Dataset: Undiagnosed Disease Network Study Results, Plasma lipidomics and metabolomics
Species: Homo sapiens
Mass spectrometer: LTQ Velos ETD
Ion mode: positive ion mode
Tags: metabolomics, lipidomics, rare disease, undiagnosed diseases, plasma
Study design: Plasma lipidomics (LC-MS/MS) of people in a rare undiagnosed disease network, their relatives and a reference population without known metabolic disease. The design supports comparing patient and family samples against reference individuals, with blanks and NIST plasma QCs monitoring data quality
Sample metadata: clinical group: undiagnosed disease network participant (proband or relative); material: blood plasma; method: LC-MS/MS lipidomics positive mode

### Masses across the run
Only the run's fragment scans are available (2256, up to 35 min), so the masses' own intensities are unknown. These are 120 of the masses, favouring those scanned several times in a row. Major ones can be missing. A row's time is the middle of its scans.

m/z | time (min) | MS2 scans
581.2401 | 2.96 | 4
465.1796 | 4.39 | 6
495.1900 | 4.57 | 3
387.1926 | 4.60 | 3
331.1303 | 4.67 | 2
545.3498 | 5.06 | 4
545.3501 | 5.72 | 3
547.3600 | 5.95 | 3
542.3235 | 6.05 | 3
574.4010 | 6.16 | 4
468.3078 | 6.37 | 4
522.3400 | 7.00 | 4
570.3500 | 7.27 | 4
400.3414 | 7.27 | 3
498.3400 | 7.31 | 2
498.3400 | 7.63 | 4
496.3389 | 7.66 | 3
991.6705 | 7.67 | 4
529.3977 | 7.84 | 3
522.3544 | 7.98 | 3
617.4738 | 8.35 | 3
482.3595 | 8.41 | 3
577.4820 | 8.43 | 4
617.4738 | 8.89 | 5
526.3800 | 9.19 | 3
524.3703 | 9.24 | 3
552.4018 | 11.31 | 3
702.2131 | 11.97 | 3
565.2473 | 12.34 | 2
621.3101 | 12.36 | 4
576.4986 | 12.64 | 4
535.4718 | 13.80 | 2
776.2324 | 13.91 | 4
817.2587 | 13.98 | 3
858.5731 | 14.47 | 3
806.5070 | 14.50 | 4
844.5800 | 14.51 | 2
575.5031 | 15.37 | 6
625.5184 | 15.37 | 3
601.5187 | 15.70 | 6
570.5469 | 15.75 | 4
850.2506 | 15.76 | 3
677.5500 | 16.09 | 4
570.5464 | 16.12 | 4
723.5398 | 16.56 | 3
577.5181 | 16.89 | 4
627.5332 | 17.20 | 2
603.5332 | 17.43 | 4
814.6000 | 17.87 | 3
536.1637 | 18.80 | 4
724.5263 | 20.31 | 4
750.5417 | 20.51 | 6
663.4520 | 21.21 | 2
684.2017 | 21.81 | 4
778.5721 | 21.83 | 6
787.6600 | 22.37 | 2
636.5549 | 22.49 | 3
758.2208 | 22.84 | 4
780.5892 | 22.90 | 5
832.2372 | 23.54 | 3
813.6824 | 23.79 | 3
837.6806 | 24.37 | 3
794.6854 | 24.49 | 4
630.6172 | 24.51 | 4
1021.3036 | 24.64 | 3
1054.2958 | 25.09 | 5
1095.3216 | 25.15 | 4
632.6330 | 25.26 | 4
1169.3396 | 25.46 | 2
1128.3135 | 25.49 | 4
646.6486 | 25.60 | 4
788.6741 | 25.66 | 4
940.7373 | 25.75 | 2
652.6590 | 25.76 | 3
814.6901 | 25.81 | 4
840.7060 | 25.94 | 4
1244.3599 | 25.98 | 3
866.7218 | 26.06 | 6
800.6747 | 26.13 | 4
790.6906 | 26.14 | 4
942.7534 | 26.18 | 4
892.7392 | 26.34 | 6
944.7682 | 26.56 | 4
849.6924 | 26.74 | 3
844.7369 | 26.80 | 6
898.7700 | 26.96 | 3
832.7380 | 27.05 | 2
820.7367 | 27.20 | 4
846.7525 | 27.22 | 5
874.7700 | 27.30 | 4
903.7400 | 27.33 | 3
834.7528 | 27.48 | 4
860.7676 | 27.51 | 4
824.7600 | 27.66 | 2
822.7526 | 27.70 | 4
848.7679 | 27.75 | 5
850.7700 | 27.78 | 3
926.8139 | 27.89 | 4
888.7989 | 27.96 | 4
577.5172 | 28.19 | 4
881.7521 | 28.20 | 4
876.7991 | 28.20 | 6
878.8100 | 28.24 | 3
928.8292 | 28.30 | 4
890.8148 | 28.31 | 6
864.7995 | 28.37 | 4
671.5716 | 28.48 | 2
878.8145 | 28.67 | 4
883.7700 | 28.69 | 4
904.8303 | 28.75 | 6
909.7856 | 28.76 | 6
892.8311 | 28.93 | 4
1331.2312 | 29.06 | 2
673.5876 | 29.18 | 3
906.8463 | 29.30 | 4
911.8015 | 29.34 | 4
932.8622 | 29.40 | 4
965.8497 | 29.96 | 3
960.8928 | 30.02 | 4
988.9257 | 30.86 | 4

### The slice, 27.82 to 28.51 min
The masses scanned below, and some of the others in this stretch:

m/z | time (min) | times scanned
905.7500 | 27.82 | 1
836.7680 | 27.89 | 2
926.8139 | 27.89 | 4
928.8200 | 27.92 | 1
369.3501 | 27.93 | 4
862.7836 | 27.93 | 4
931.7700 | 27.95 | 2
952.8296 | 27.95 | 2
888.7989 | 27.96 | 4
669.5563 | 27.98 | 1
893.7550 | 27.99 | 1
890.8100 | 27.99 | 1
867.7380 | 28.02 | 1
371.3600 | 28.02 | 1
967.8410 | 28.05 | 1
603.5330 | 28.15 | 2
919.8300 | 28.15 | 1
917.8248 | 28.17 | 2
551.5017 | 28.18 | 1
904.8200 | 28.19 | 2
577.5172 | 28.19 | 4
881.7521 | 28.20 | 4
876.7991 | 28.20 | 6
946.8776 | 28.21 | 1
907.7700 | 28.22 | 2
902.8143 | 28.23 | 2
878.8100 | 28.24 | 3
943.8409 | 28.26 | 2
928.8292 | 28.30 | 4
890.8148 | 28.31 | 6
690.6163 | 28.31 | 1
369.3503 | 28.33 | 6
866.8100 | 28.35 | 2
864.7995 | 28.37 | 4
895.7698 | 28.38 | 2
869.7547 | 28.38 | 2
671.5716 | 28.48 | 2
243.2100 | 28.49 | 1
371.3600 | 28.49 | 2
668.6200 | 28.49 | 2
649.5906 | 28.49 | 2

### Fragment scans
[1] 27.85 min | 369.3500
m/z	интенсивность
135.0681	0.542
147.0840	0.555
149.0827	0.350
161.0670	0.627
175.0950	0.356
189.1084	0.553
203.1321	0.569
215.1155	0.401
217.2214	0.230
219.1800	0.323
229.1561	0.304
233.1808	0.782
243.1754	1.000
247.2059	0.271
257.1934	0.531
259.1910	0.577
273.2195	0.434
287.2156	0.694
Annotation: The ion is C27H45+. This scan alone may not settle the call. Much of the strong signal is not assigned to this ion.

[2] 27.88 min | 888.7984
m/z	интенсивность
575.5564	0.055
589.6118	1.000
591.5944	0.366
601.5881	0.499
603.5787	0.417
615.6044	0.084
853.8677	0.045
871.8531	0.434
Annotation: The ion is C56H106NO6+. This scan alone may not settle the call.

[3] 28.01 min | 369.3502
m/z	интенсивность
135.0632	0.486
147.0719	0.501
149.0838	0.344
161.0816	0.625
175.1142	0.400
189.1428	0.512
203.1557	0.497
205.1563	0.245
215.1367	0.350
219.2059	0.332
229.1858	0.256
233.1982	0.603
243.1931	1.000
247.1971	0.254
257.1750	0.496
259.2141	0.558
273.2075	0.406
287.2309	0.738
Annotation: Best ion formula, uncertain: C27H45+. This scan alone may not settle the call. Much of the strong signal is not assigned to this ion.

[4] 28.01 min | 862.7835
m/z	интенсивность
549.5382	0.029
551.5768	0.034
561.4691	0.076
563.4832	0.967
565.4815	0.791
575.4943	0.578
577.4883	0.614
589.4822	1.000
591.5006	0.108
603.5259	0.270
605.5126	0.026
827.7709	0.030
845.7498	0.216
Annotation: The ion is C54H104NO6+.

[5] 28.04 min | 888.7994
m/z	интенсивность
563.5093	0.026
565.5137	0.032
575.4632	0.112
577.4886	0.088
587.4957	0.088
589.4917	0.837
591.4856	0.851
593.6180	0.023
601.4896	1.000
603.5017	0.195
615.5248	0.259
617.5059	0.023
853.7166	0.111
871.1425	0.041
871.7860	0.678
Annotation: Best ion formula, uncertain: C56H106NO6+.

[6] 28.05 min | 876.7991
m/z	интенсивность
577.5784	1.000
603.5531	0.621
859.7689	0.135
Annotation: Best ion formula, uncertain: C55H106NO6+. (p = 0.75).
Peaks:
603.5531: C36H75O6+

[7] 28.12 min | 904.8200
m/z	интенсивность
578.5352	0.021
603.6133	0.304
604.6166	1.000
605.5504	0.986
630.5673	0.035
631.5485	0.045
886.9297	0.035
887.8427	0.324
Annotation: Best ion formula, uncertain: C57H108NO6+.

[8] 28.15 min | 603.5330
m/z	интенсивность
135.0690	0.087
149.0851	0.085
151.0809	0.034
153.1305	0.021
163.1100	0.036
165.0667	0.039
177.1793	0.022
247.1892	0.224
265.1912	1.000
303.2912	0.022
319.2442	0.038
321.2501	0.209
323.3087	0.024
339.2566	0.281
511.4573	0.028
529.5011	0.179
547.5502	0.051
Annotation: The ion is C39H71O4+. This scan alone may not settle the call.

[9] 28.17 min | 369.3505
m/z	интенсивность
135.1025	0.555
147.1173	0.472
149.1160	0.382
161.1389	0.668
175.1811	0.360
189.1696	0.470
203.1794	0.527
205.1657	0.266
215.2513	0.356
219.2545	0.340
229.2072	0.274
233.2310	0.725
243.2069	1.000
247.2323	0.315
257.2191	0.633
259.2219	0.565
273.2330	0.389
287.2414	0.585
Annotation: Best ion formula, uncertain: C27H45+. This scan alone may not settle the call. Much of the strong signal is not assigned to this ion.

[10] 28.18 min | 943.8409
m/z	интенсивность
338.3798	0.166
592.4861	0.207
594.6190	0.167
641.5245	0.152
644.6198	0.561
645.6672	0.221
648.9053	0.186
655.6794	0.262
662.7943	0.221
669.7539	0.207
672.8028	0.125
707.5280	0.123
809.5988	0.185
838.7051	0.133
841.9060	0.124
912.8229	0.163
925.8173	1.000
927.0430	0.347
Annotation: Best ion formula, uncertain: C59H111N2O6+. This ion alone may not settle the call.

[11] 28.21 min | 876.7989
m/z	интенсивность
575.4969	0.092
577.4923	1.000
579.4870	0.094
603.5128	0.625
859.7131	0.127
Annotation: The ion is C55H106NO6+. This scan alone may not settle the call. Much of the strong signal is not assigned to this ion.

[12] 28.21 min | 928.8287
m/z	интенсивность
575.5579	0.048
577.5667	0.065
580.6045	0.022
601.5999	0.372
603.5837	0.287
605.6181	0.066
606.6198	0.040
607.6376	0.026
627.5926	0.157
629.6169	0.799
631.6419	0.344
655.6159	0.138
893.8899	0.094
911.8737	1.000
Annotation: Best ion formula, uncertain: C59H110NO6+.

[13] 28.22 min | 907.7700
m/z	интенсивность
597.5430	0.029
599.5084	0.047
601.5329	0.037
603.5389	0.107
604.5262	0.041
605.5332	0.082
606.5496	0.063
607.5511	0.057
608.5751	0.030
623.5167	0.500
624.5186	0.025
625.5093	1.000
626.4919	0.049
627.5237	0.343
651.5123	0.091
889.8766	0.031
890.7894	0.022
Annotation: Best ion formula, uncertain: C57H104NaO6+. This scan alone may not settle the call.

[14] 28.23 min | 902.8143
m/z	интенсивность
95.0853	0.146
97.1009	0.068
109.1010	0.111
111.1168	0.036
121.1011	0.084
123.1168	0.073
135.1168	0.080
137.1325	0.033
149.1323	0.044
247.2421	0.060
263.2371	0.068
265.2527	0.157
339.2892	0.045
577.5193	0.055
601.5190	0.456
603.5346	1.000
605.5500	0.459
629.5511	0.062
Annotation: Lipid: TG 54:3 (C57H104O6, [M+NH4]+).
Peaks:
95.0853: C7H11+
97.1009: C7H13+
109.1010: C8H13+
121.1011: C9H13+
123.1168: C9H15+
135.1168: C10H15+
149.1323: C11H17+
247.2421: C18H31+
263.2371: C18H31O+
265.2527: C18H33O+
339.2892: C21H39O3+
577.5193: C37H69O4+
601.5190: C39H69O4+
603.5346: C39H71O4+
605.5500: C39H73O4+
629.5511: C41H73O4+

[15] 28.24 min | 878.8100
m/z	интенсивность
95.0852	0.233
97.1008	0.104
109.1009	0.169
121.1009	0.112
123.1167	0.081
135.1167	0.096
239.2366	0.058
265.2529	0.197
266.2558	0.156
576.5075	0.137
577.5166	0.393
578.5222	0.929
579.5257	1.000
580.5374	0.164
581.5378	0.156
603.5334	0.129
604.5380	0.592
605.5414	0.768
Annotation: Best ion formula, uncertain: C55H106NO6+. What was isolated is the M+2 isotope of that ion.

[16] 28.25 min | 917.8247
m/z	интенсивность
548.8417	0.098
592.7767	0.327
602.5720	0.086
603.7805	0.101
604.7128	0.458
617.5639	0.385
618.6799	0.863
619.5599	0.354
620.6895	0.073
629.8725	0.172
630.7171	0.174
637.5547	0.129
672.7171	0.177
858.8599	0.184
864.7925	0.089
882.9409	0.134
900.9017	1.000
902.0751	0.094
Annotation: Best ion formula, uncertain: C57H109N2O6+. This ion alone may not settle the call.

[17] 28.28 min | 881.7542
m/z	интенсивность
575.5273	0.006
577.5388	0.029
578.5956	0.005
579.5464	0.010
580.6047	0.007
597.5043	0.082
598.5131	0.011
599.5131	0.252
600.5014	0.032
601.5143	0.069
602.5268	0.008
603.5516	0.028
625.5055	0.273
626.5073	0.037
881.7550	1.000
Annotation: The ion is C55H102NaO6+. This scan alone may not settle the call.

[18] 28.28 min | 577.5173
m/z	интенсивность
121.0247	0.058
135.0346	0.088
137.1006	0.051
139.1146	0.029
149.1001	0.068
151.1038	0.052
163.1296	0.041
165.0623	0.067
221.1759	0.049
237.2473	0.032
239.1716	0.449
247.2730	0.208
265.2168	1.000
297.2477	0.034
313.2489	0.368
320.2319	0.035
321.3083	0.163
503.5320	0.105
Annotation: Best ion formula, uncertain: C37H69O4+. This scan alone may not settle the call.

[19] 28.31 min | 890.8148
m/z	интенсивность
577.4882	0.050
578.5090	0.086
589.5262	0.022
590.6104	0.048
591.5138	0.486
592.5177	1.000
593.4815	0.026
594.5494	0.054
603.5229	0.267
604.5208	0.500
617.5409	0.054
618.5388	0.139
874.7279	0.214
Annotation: Best ion formula, uncertain: C56H108NO6+. Much of the strong signal is not assigned to this ion.

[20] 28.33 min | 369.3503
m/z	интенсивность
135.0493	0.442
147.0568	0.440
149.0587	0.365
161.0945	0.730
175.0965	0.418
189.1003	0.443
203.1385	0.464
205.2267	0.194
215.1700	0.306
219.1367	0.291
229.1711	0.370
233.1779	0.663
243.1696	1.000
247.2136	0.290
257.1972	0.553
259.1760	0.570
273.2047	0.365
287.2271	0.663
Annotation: The ion is C27H45+. This scan alone may not settle the call. Much of the strong signal is not assigned to this ion.

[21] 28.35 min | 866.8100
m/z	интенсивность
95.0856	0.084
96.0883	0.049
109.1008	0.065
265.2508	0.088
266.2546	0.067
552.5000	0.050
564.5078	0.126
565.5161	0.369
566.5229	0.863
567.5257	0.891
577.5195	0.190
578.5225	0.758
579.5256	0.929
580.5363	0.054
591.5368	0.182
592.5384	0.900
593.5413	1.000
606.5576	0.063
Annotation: Best ion formula, uncertain: C54H106NO6+. What was isolated is the M+2 isotope of that ion.

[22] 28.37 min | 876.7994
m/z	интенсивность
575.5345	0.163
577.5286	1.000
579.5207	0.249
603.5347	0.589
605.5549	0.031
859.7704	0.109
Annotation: The ion is C55H106NO6+.

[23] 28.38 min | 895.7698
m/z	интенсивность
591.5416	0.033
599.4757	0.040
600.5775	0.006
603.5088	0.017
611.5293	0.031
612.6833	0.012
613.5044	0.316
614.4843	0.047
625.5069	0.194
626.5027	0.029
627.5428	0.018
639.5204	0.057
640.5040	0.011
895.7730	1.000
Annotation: The ion is C56H104NaO6+. This scan alone may not settle the call.

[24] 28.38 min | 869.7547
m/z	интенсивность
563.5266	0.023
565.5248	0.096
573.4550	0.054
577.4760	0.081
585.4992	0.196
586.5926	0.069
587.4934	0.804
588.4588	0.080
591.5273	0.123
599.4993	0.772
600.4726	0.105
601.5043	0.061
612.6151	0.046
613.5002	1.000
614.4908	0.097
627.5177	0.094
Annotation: The ion is C54H102NaO6+. This scan alone may not settle the call.

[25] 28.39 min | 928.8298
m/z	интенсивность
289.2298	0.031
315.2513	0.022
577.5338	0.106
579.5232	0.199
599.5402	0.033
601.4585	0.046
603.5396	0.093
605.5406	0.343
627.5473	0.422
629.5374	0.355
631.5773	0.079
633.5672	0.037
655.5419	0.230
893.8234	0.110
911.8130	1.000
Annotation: The ion is C59H110NO6+. This scan alone may not settle the call.

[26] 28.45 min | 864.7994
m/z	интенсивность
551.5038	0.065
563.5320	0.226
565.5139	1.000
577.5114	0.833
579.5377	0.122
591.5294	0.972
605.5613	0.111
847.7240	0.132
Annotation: Best ion formula, uncertain: C54H106NO6+. This scan alone may not settle the call.

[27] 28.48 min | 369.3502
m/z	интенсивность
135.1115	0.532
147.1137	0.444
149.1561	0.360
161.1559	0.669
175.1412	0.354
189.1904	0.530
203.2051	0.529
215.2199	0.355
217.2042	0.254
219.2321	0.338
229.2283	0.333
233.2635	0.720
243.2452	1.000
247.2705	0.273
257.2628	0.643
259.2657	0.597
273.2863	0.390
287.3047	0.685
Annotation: The ion is C27H45+. This scan alone may not settle the call. Much of the strong signal is not assigned to this ion.

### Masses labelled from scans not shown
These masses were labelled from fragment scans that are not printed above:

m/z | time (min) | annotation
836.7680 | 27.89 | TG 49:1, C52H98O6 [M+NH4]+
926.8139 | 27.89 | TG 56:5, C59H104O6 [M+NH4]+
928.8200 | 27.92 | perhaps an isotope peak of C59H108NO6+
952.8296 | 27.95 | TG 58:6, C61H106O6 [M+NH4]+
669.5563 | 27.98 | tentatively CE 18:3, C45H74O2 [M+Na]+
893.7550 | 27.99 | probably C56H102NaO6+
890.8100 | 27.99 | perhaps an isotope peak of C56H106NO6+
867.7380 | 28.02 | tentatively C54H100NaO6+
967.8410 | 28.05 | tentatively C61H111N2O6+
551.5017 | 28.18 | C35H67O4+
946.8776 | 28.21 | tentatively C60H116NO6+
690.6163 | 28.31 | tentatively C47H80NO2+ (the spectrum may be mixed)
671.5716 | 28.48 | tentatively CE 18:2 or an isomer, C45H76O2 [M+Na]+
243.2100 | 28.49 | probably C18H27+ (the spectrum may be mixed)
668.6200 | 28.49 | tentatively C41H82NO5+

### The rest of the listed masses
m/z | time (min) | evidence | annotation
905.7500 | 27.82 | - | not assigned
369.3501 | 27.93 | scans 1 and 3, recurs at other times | probably C27H45+ (the spectrum may be mixed) (perhaps background, or a peak's tail)
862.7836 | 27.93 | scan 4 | probably C54H104NO6+
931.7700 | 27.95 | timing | probably [M+Na]+ of the molecule that gives 926.8139 (TG 56:5)
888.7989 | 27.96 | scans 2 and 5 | probably C56H106NO6+
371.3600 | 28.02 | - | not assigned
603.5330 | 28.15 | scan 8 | probably C39H71O4+
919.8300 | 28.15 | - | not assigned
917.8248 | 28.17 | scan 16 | tentatively C57H109N2O6+
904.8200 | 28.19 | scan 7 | perhaps an isotope peak of C57H108NO6+
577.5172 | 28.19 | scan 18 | tentatively C37H69O4+
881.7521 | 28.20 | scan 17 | probably C55H102NaO6+
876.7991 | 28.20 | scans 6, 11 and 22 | tentatively C55H106NO6+
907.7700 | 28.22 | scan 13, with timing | probably [M+Na]+ of the molecule that gives 902.8143 (TG 54:3)
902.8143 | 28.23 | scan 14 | TG 54:3, C57H104O6 [M+NH4]+
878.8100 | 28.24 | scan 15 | perhaps an isotope peak of C55H106NO6+
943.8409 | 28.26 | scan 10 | tentatively C59H111N2O6+
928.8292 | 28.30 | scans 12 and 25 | tentatively C59H110NO6+
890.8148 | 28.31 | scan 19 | tentatively C56H108NO6+ (the spectrum may be mixed)
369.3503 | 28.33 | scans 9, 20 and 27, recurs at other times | tentatively C27H45+ (the spectrum may be mixed) (perhaps background, or a peak's tail)
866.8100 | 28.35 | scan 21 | perhaps an isotope peak of C54H106NO6+
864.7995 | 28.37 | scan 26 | tentatively C54H106NO6+
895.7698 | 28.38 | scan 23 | probably C56H104NaO6+
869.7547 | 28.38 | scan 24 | probably C54H102NaO6+
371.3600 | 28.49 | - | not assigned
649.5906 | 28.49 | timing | probably [M+H]+ of the molecule that gives 671.5716 (tentatively CE 18:2 or an isomer)

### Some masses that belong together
- At 27.89 min, 2 masses probably come from one molecule, TG 56:5 (C59H104O6): 926.8139 [M+NH4]+ and 931.7700 [M+Na]+.
- At 28.23 min, 2 masses probably come from one molecule, TG 54:3 (C57H104O6): 902.8143 [M+NH4]+ and 907.7700 [M+Na]+.
- At 28.48 min, 2 masses probably come from one molecule, tentatively CE 18:2 or an isomer (C45H76O2): 671.5716 [M+Na]+ and 649.5906 [M+H]+.